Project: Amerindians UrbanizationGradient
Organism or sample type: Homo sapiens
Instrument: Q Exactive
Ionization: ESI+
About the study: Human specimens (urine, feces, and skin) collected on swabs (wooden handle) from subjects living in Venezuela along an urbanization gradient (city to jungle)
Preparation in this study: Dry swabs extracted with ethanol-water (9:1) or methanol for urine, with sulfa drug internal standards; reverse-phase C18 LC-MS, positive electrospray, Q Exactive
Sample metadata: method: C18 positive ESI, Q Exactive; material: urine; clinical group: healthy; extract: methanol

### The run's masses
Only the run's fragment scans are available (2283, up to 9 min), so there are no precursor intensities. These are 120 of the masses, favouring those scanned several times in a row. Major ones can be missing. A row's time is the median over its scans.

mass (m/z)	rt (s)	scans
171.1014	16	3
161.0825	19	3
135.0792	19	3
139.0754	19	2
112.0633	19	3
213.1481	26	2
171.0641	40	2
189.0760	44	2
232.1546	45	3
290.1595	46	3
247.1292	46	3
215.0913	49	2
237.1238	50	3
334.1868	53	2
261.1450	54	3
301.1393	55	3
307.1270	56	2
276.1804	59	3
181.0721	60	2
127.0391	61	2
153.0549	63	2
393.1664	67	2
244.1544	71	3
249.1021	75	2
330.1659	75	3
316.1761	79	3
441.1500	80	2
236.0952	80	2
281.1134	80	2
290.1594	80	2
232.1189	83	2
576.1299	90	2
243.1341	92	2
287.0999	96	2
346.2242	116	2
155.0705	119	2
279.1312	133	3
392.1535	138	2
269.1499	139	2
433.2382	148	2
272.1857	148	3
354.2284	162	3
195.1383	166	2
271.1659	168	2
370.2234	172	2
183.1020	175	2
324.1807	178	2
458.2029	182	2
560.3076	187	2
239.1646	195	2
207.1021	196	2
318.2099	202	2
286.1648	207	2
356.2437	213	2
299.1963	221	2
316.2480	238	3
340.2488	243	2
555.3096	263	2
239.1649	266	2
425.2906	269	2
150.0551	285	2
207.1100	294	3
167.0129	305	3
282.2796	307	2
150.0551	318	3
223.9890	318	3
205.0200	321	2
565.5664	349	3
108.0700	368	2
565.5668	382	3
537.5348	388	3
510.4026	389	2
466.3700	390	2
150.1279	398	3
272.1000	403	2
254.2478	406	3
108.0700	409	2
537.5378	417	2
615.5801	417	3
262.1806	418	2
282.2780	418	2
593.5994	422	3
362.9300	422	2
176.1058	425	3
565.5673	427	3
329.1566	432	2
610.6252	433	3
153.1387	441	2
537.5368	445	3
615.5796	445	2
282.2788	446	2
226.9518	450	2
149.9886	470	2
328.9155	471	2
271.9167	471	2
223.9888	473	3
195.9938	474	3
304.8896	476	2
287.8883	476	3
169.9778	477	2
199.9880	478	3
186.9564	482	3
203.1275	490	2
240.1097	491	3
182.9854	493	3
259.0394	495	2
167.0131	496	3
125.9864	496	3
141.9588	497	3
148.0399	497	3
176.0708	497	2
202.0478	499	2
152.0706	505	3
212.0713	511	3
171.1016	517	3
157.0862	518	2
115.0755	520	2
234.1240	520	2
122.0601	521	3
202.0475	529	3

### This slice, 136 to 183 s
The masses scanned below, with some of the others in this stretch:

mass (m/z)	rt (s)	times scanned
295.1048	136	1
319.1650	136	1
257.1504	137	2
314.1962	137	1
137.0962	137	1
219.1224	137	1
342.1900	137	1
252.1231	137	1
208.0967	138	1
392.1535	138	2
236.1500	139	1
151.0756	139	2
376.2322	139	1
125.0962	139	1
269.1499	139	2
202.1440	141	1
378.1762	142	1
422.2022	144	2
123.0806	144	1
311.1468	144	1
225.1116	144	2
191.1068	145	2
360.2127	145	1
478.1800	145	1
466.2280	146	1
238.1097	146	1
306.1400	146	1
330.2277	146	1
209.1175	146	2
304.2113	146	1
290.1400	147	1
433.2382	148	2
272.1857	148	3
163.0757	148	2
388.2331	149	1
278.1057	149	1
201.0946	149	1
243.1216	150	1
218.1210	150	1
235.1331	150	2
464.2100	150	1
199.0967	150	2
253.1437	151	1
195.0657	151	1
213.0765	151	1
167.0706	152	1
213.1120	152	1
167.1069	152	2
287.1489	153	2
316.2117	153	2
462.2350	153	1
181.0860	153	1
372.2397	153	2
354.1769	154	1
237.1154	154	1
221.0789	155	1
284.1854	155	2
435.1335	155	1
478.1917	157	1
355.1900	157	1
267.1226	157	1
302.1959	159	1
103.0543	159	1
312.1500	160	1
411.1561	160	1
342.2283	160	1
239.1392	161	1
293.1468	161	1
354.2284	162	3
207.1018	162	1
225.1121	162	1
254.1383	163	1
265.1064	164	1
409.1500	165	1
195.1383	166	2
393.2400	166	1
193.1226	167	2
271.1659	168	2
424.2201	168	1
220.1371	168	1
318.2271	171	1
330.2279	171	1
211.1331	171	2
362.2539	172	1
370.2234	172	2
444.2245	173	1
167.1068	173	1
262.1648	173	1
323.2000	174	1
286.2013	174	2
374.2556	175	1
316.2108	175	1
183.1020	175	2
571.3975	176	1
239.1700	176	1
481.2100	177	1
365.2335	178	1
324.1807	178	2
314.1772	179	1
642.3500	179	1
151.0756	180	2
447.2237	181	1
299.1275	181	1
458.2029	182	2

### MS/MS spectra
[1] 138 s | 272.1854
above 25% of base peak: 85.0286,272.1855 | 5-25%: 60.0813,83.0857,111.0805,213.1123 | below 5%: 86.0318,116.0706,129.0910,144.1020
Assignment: acylcarnitine; CAR 7:1; C14H25NO4; [M+H]+.
Annotated peaks:
  272.1855 C14H26NO4+ precursor
  213.1123 C11H17O4+
  111.0805 C7H11O+
  85.0286 C4H5O2+
  83.0857 C6H11+
  60.0813 C3H10N+

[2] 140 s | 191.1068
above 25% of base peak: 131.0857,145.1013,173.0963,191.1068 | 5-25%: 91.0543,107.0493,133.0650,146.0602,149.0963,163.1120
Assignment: Composition C12H15O2+; not identified further. Possibly formed in the source.
Annotated peaks:
  191.1068 C12H15O2+ precursor
  173.0963 C12H13O+
  163.1120 C11H15O+
  149.0963 C10H13O+
  145.1013 C11H13+
  133.0650 C9H9O+
  131.0857 C10H11+
  107.0493 C7H7O+
  91.0543 C7H7+

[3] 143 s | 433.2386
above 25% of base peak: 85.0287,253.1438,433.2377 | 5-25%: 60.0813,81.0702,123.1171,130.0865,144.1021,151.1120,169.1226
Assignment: Ion C20H37N2O6S+, likely [M+H]+ of C20H36N2O6S; structure open.
Annotated peaks:
  433.2377 C20H37N2O6S+ precursor
  253.1438 C14H21O4+
  169.1226 C10H17O2+
  151.1120 C10H15O+
  144.1021 C7H14NO2+
  130.0865 C6H12NO2+
  123.1171 C9H15+
  85.0287 C4H5O2+
  81.0702 C6H9+
  60.0813 C3H10N+
Ranked candidates for C20H36N2O6S [M+H]+:
  CCCCCC=CC(CC(=O)OC(CC(=O)[O-])C[N+](C)(C)C)SCC(N)C(=O)O (in silico) (0.14)
  CCCCCC=CC(CC(=O)OC(CCC(=O)[O-])[N+](C)(C)C)SCC(N)C(=O)O (in silico) (0.03)
  not listed (0.83)

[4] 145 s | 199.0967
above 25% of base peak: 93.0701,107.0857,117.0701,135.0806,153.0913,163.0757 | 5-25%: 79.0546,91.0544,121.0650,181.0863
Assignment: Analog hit: Alyxialactone | CC1C(O)CC2C(CO)C(=O)OCC12 | [M+H]+ | delta -2.0157 | -H2. That gives C10H14O4 ([M+H]+). The link is tentative.
Annotated peaks:
  181.0863 C10H13O3+
  163.0757 C10H11O2+
  153.0913 C9H13O2+
  135.0806 C9H11O+
  121.0650 C8H9O+
  117.0701 C9H9+
  107.0857 C8H11+
  93.0701 C7H9+
  91.0544 C7H7+
  79.0546 C6H7+

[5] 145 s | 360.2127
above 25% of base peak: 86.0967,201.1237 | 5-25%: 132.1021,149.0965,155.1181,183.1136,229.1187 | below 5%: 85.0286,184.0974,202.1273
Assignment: [M+H]+ of C16H29N3O6; a weak lead is Asp-Ile-Ile, CCC(C)C(NC(=O)C(NC(=O)C(N)CC(=O)O)C(C)CC)C(=O)O or something close to it.
Annotated peaks:
  229.1187 C10H17N2O4+
  201.1237 C9H17N2O3+
  184.0974 C9H14NO3+
  183.1136 C9H15N2O2+
  155.1181 C8H15N2O+
  149.0965 C10H13O+
  132.1021 C6H14NO2+
  86.0967 C5H12N+

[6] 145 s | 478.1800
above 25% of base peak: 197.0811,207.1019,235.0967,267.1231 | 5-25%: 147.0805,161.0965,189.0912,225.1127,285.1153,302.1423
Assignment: Tentative formulas, best first: C26H28N3O4S+ 0.13.

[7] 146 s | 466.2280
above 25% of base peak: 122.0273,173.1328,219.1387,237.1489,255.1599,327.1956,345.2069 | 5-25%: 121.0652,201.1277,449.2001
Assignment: Ion C24H36NO6S+, likely [M+H]+ of C24H35NO6S; structure open. This scan alone may not settle the call.
Annotated peaks:
  449.2001 C24H33O6S+
  345.2069 C21H29O4+
  327.1956 C21H27O3+
  255.1599 C14H23O4+
  237.1489 C14H21O3+
  219.1387 C14H19O2+
  201.1277 C14H17O+
  173.1328 C13H17+
  122.0273 C3H8NO2S+
  121.0652 C8H9O+

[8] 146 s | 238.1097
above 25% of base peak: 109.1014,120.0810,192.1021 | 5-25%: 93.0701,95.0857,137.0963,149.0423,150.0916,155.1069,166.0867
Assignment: Low-mass fragments fit 120.0810 C8H10N+, 109.1014 C8H13+, 95.0857 C7H11+, 93.0701 C7H9+. Often a marker: 120.0810 (phenylalanine immonium); isomers are possible.

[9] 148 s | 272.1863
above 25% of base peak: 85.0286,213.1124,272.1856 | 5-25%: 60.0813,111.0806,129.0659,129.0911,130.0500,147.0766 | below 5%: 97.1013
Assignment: Level 3: CAR 7:1 | C14H25NO4 | [M+H]+. The chain is known only by its carbons and double bonds.
Annotated peaks:
  272.1856 C14H26NO4+ precursor
  213.1124 C11H17O4+
  130.0500 C5H8NO3+
  129.0911 C7H13O2+
  111.0806 C7H11O+
  85.0286 C4H5O2+
  60.0813 C3H10N+

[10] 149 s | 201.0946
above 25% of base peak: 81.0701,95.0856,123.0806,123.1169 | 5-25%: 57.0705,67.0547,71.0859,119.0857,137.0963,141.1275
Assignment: Composition C10H17O2S+; not identified further.
Annotated peaks:
  141.1275 C9H17O+
  137.0963 C9H13O+
  123.1169 C9H15+
  123.0806 C8H11O+
  119.0857 C9H11+
  95.0856 C7H11+
  81.0701 C6H9+
  71.0859 C5H11+
  67.0547 C5H7+
  57.0705 C4H9+

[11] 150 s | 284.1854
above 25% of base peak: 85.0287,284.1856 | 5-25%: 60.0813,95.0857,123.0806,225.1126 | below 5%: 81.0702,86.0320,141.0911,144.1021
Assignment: Fragments are those of a acylcarnitine. Mass fits CAR 8:2, C15H25NO4, as [M+H]+.
Annotated peaks:
  284.1856 C15H26NO4+ precursor
  225.1126 C12H17O4+
  123.0806 C8H11O+
  95.0857 C7H11+
  85.0287 C4H5O2+
  60.0813 C3H10N+

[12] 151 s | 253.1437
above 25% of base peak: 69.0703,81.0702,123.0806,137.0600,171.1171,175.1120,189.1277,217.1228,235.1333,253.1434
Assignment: Composition C14H21O4+; not identified further.
Annotated peaks:
  253.1434 C14H21O4+ precursor
  235.1333 C14H19O3+
  217.1228 C14H17O2+
  189.1277 C13H17O+
  175.1120 C12H15O+
  171.1171 C13H15+
  137.0600 C8H9O2+
  123.0806 C8H11O+
  81.0702 C6H9+
  69.0703 C5H9+

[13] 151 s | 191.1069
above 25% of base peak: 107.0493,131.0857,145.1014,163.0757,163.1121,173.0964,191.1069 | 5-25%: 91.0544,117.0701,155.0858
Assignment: Composition C12H15O2+; not identified further.
Annotated peaks:
  191.1069 C12H15O2+ precursor
  173.0964 C12H13O+
  163.1121 C11H15O+
  163.0757 C10H11O2+
  155.0858 C12H11+
  145.1014 C11H13+
  131.0857 C10H11+
  117.0701 C9H9+
  107.0493 C7H7O+
  91.0544 C7H7+

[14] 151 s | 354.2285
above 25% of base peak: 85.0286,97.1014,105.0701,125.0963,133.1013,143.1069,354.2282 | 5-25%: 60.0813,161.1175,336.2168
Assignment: Level 3: CAR 12:3;O | C19H31NO5 | [M+H]+.
Annotated peaks:
  354.2282 C19H32NO5+ precursor
  336.2168 C19H30NO4+
  161.1175 C8H17O3+
  143.1069 C8H15O2+
  133.1013 C10H13+
  125.0963 C8H13O+
  105.0701 C8H9+
  97.1014 C7H13+
  85.0286 C4H5O2+
  60.0813 C3H10N+

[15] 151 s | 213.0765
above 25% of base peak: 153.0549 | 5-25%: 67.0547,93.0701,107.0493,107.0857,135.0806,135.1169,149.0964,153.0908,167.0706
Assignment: Tentative composition C10H13O5+. This ion alone may not settle the call.
Annotated peaks:
  167.0706 C9H11O3+
  153.0549 C8H9O3+
  135.0806 C9H11O+
  107.0857 C8H11+
  107.0493 C7H7O+
  93.0701 C7H9+
  67.0547 C5H7+

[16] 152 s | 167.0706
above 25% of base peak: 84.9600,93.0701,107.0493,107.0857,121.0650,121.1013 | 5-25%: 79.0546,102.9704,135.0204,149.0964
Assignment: Composition C9H11O3+; not identified further.
Annotated peaks:
  121.0650 C8H9O+
  107.0493 C7H7O+
  93.0701 C7H9+
  79.0546 C6H7+
Ranked candidates:
  COc1cc(CO)cc(OC)c1O as [M+H-H2O]+ (0.06)
  2,4-Dimethoxybenzaldehyde, COc1ccc(C=O)c(OC)c1 as [M+H]+ (0.04)
  not listed (0.90)

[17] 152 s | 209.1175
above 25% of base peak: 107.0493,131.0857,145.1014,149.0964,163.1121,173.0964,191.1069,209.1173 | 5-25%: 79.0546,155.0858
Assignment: Composition C12H17O3+; not identified further.
Annotated peaks:
  209.1173 C12H17O3+ precursor
  191.1069 C12H15O2+
  173.0964 C12H13O+
  163.1121 C11H15O+
  155.0858 C12H11+
  149.0964 C10H13O+
  145.1014 C11H13+
  131.0857 C10H11+
  107.0493 C7H7O+
  79.0546 C6H7+

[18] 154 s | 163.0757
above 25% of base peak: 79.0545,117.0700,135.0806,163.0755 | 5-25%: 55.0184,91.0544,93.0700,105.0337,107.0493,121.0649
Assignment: Composition C10H11O2+; not identified further.
Annotated peaks:
  163.0755 C10H11O2+ precursor
  135.0806 C9H11O+
  121.0649 C8H9O+
  117.0700 C9H9+
  107.0493 C7H7O+
  105.0337 C7H5O+
  93.0700 C7H9+
  91.0544 C7H7+
  79.0545 C6H7+
  55.0184 C3H3O+

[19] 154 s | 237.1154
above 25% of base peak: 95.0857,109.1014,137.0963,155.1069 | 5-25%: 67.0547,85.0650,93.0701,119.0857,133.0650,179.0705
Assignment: Ion C10H21O4S+, likely [M+H]+ of C10H20O4S; structure open.
Annotated peaks:
  155.1069 C9H15O2+
  137.0963 C9H13O+
  133.0650 C9H9O+
  119.0857 C9H11+
  109.1014 C8H13+
  95.0857 C7H11+
  93.0701 C7H9+
  85.0650 C5H9O+
  67.0547 C5H7+
Ranked candidates for C10H20O4S [M+H]+:
  C[S+]([O-])CCCCCCC(O)CC(=O)O (in silico) (0.07)
  C[S+]([O-])CCCCCC(O)CCC(=O)O (in silico) (0.04)
  not listed (0.89)

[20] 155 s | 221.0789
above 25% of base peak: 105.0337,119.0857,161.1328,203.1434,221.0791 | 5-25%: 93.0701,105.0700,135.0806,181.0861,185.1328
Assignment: Ion C10H14NaO4+, likely [M+Na]+ of C10H14O4; structure open. This ion alone may not settle the call.
Annotated peaks:
  221.0791 C10H14NaO4+ precursor
  181.0861 C10H13O3+
  135.0806 C9H11O+
  119.0857 C9H11+
  105.0700 C8H9+
  105.0337 C7H5O+
  93.0701 C7H9+

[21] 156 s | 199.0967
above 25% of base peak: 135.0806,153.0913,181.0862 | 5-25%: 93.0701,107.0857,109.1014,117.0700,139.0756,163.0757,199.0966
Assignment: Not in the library, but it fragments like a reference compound (CC(C(=O)O)=C1CCC2(C)CCC(O)C(C)C2C1=O) offset by -68.0626 = -C5H8. Ion C10H15O4+, neutral C10H14O4. Suggests a prenyl unit removed. The formula is firmer than the structure.
Annotated peaks:
  199.0966 C10H15O4+ precursor
  181.0862 C10H13O3+
  163.0757 C10H11O2+
  153.0913 C9H13O2+
  139.0756 C8H11O2+
  135.0806 C9H11O+
  117.0700 C9H9+
  109.1014 C8H13+
  107.0857 C8H11+
  93.0701 C7H9+

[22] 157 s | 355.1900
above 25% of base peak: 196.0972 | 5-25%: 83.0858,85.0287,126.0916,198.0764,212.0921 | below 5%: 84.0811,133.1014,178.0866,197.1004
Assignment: Low-mass fragments fit 126.0916 C7H12NO+, 85.0287 C4H5O2+, 83.0858 C6H11+.

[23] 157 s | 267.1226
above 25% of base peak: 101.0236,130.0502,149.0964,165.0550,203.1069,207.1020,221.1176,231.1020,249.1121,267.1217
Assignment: The ion is best explained as C14H19O5+.
Annotated peaks:
  267.1217 C14H19O5+ precursor
  249.1121 C14H17O4+
  231.1020 C14H15O3+
  221.1176 C13H17O3+
  207.1020 C12H15O3+
  203.1069 C13H15O2+
  165.0550 C9H9O3+
  149.0964 C10H13O+
  101.0236 C4H5O3+

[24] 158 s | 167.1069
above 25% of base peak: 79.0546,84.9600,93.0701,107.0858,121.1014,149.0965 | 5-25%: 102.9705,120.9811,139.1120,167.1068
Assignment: Composition C10H15O2+; not identified further.
Annotated peaks:
  167.1068 C10H15O2+ precursor
  149.0965 C10H13O+
  139.1120 C9H15O+
  121.1014 C9H13+
  107.0858 C8H11+
  93.0701 C7H9+
  79.0546 C6H7+

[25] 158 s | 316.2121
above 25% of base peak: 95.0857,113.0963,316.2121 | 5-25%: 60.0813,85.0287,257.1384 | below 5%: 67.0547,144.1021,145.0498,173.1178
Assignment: Ion C16H30NO5+, likely [M+H]+ of C16H29NO5; structure open.
Annotated peaks:
  316.2121 C16H30NO5+ precursor
  257.1384 C13H21O5+
  145.0498 C6H9O4+
  144.1021 C7H14NO2+
  113.0963 C7H13O+
  95.0857 C7H11+
  85.0287 C4H5O2+
  60.0813 C3H10N+

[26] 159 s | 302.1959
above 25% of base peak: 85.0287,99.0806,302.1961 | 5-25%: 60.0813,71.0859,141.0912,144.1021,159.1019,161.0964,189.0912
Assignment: Level 3: CAR 8:1;O | C15H27NO5 | [M+H]+.
Annotated peaks:
  302.1961 C15H28NO5+ precursor
  189.0912 C12H13O2+
  161.0964 C11H13O+
  159.1019 C8H15O3+
  144.1021 C7H14NO2+
  141.0912 C8H13O2+
  99.0806 C6H11O+
  85.0287 C4H5O2+
  71.0859 C5H11+
  60.0813 C3H10N+

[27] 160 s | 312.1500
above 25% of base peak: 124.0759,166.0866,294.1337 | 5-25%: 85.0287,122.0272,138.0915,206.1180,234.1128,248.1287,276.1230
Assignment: Tentative composition C14H24NaO6+. The selected precursor is its M+1 isotope peak.

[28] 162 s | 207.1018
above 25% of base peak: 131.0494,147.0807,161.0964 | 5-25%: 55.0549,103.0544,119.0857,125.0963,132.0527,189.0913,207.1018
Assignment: Composition C12H15O3+; not identified further.
Annotated peaks:
  207.1018 C12H15O3+ precursor
  189.0913 C12H13O2+
  161.0964 C11H13O+
  147.0807 C10H11O+
  131.0494 C9H7O+
  125.0963 C8H13O+
  119.0857 C9H11+
  103.0544 C8H7+
  55.0549 C4H7+

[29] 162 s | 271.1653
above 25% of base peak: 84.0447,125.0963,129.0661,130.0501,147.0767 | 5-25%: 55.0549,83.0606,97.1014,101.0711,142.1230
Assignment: Composition C13H23N2O4+; not identified further.
Annotated peaks:
  147.0767 C5H11N2O3+
  142.1230 C8H16NO+
  130.0501 C5H8NO3+
  129.0661 C5H9N2O2+
  125.0963 C8H13O+
  101.0711 C4H9N2O+
  97.1014 C7H13+
  84.0447 C4H6NO+
  83.0606 C4H7N2+
  55.0549 C4H7+

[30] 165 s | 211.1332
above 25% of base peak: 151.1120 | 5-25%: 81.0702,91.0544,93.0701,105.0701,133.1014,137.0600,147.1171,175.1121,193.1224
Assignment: Composition C12H19O3+; not identified further.
Annotated peaks:
  193.1224 C12H17O2+
  175.1121 C12H15O+
  151.1120 C10H15O+
  147.1171 C11H15+
  137.0600 C8H9O2+
  133.1014 C10H13+
  105.0701 C8H9+
  93.0701 C7H9+
  91.0544 C7H7+
  81.0702 C6H9+

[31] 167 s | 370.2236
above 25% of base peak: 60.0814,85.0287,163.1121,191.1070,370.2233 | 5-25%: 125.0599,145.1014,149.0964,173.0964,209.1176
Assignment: Lipid: CAR 12:3;O2 (C19H31NO6, [M+H]+).
Annotated peaks:
  370.2233 C19H32NO6+ precursor
  209.1176 C12H17O3+
  191.1070 C12H15O2+
  173.0964 C12H13O+
  163.1121 C11H15O+
  149.0964 C10H13O+
  145.1014 C11H13+
  125.0599 C7H9O2+
  85.0287 C4H5O2+
  60.0814 C3H10N+

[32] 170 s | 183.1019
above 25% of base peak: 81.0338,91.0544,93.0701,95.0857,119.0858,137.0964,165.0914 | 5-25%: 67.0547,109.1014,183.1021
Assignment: Composition C10H15O3+; not identified further.
Annotated peaks:
  183.1021 C10H15O3+ precursor
  165.0914 C10H13O2+
  137.0964 C9H13O+
  119.0858 C9H11+
  109.1014 C8H13+
  95.0857 C7H11+
  93.0701 C7H9+
  91.0544 C7H7+
  81.0338 C5H5O+
  67.0547 C5H7+

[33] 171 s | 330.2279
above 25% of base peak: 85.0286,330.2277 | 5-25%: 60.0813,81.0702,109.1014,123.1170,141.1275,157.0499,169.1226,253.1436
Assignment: CAR 10:1;O, C17H31NO5, [M+H]+; acylcarnitine by its class-specific fragments.
Annotated peaks:
  330.2277 C17H32NO5+ precursor
  253.1436 C14H21O4+
  169.1226 C10H17O2+
  157.0499 C7H9O4+
  141.1275 C9H17O+
  123.1170 C9H15+
  109.1014 C8H13+
  85.0286 C4H5O2+
  81.0702 C6H9+
  60.0813 C3H10N+

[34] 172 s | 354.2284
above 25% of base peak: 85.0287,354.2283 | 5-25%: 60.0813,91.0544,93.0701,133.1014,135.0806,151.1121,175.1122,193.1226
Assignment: acylcarnitine; CAR 12:3;O; C19H31NO5; [M+H]+.
Annotated peaks:
  354.2283 C19H32NO5+ precursor
  193.1226 C12H17O2+
  175.1122 C12H15O+
  151.1121 C10H15O+
  135.0806 C9H11O+
  133.1014 C10H13+
  93.0701 C7H9+
  91.0544 C7H7+
  85.0287 C4H5O2+
  60.0813 C3H10N+

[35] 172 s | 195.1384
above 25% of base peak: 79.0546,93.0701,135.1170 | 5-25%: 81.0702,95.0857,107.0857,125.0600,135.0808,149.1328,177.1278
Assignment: Composition C12H19O2+; not identified further.
Annotated peaks:
  177.1278 C12H17O+
  149.1328 C11H17+
  135.1170 C10H15+
  135.0808 C9H11O+
  125.0600 C7H9O2+
  107.0857 C8H11+
  95.0857 C7H11+
  93.0701 C7H9+
  81.0702 C6H9+
  79.0546 C6H7+

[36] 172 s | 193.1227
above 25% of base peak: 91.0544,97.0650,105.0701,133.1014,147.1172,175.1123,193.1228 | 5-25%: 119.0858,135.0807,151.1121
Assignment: Composition C12H17O2+; not identified further.
Annotated peaks:
  193.1228 C12H17O2+ precursor
  175.1123 C12H15O+
  151.1121 C10H15O+
  147.1172 C11H15+
  135.0807 C9H11O+
  133.1014 C10H13+
  119.0858 C9H11+
  105.0701 C8H9+
  97.0650 C6H9O+
  91.0544 C7H7+

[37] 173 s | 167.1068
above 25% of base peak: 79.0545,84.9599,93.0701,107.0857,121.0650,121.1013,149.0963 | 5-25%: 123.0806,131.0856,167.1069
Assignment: Composition C10H15O2+; not identified further.
Annotated peaks:
  167.1069 C10H15O2+ precursor
  149.0963 C10H13O+
  131.0856 C10H11+
  123.0806 C8H11O+
  121.1013 C9H13+
  121.0650 C8H9O+
  107.0857 C8H11+
  93.0701 C7H9+
  79.0545 C6H7+

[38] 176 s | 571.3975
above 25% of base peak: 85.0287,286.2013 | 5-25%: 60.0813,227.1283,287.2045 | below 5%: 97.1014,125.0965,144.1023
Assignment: Composition C30H55N2O8+; not identified further.
Annotated peaks:
  286.2013 C15H28NO4+
  227.1283 C12H19O4+
  85.0287 C4H5O2+
  60.0813 C3H10N+

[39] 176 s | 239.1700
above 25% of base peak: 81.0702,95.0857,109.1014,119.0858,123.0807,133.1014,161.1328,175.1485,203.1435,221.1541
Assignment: Not annotated.

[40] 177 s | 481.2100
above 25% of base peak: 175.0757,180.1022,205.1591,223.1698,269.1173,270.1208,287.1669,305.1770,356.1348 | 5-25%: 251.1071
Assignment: Neutral losses: C6H8O6 to 305.1770.

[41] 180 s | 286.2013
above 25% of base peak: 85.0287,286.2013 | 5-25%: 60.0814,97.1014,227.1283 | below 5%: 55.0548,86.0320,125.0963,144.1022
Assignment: Composition C15H28NO4+; not identified further.
Annotated peaks:
  286.2013 C15H28NO4+ precursor
  227.1283 C12H19O4+
  97.1014 C7H13+
  85.0287 C4H5O2+
  60.0814 C3H10N+

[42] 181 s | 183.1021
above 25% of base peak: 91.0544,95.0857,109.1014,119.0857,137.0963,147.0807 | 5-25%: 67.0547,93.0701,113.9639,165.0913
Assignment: Ion C10H15O3+, likely [M+H]+ of C10H14O3; structure open.
Annotated peaks:
  165.0913 C10H13O2+
  147.0807 C10H11O+
  137.0963 C9H13O+
  119.0857 C9H11+
  109.1014 C8H13+
  95.0857 C7H11+
  93.0701 C7H9+
  91.0544 C7H7+
  67.0547 C5H7+

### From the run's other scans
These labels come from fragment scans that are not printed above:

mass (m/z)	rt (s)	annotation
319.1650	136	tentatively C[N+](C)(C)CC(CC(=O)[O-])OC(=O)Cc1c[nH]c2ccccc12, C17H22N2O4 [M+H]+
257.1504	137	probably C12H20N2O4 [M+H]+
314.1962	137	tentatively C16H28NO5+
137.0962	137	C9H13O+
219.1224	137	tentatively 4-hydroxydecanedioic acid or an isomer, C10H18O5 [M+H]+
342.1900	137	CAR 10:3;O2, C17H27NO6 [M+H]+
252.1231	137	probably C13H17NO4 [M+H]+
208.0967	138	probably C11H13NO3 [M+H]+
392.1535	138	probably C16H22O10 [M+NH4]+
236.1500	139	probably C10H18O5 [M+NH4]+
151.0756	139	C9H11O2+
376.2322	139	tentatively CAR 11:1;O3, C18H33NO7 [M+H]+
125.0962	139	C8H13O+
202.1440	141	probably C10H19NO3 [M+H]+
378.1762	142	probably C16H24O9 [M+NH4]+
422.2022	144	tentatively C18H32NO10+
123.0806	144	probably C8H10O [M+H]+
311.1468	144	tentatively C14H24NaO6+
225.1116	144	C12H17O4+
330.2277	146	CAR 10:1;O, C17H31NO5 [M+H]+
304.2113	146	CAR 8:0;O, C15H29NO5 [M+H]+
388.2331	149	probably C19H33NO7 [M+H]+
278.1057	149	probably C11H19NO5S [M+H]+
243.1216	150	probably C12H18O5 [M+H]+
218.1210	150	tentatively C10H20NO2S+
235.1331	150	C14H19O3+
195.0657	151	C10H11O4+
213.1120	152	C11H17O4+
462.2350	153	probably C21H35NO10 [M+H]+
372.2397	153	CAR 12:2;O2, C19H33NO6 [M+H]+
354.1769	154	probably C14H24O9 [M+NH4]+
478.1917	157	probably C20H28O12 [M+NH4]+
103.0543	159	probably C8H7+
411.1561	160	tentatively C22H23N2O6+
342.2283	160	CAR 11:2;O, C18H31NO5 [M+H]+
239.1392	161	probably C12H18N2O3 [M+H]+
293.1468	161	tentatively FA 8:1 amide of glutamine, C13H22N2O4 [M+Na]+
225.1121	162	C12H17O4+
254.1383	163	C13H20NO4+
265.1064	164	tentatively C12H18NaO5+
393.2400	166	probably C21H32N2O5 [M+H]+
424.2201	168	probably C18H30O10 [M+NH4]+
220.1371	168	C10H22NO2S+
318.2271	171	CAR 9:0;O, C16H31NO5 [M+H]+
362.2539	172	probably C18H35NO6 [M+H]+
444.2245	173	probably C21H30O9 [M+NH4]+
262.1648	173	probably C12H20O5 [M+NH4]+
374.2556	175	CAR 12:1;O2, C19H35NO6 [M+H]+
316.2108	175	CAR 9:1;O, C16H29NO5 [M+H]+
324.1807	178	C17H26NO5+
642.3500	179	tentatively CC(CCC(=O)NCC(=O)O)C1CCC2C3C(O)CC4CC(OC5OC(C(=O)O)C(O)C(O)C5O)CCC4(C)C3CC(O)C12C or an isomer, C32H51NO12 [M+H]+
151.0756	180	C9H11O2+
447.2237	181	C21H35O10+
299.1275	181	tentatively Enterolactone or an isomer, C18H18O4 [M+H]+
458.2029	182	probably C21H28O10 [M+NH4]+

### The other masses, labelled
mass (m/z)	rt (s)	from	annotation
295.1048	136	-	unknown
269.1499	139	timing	probably [M+NH4]+ of the molecule that gives 252.1231 (C13H17NO4)
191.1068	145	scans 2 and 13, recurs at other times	C12H15O2+ (perhaps background, or a peak's tail)
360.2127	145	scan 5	tentatively Asp-Ile-Ile or an isomer, C16H29N3O6 [M+H]+
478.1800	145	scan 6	unknown
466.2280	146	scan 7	probably C24H35NO6S [M+H]+
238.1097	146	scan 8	unknown
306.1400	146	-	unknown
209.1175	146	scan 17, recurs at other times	C12H17O3+ (perhaps background, or a peak's tail)
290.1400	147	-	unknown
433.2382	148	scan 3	probably C20H36N2O6S [M+H]+
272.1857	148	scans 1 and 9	CAR 7:1, C14H25NO4 [M+H]+
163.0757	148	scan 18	C10H11O2+
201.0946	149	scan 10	C10H17O2S+
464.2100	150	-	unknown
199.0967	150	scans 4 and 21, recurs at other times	probably C10H14O4 [M+H]+ (perhaps background, or a peak's tail)
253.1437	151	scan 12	C14H21O4+
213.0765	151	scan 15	tentatively C10H13O5+
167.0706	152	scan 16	C9H11O3+
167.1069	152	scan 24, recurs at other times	C10H15O2+ (perhaps background, or a peak's tail)
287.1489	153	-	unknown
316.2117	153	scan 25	probably C16H29NO5 [M+H]+
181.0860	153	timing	probably [M+H-H2O]+ of the molecule that gives 221.0789 (C10H14O4)
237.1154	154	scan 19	probably C10H20O4S [M+H]+
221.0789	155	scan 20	probably C10H14O4 [M+Na]+
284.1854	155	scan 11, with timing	CAR 8:2, C15H25NO4 [M+H]+, though it may just be [M+H-H2O]+ of the molecule that gives 302.1959 (CAR 8:1;O)
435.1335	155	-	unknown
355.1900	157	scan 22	unknown
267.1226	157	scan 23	C14H19O5+
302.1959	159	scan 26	CAR 8:1;O, C15H27NO5 [M+H]+
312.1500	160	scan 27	perhaps an isotope peak of C14H24NaO6+
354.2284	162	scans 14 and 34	CAR 12:3;O, C19H31NO5 [M+H]+
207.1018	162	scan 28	C12H15O3+
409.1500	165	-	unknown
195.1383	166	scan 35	C12H19O2+
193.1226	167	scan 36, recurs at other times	C12H17O2+ (perhaps background, or a peak's tail)
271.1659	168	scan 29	C13H23N2O4+
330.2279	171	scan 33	CAR 10:1;O, C17H31NO5 [M+H]+
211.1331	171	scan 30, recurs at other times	C12H19O3+ (perhaps background, or a peak's tail)
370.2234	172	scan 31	CAR 12:3;O2, C19H31NO6 [M+H]+
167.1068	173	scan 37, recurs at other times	C10H15O2+ (perhaps background, or a peak's tail)
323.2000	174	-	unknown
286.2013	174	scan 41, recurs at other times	C15H28NO4+ (perhaps background, or a peak's tail)
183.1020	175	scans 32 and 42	probably C10H14O3 [M+H]+
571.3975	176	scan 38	C30H55N2O8+
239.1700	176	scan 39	unknown
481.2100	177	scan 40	unknown
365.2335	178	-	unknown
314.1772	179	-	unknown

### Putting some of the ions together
- At 137 s, 2 masses probably come from one molecule, C13H17NO4: 252.1231 [M+H]+ and 269.1499 [M+NH4]+.
- At 155 s, 2 masses probably come from one molecule, C10H14O4: 221.0789 [M+Na]+ and 181.0860 [M+H-H2O]+.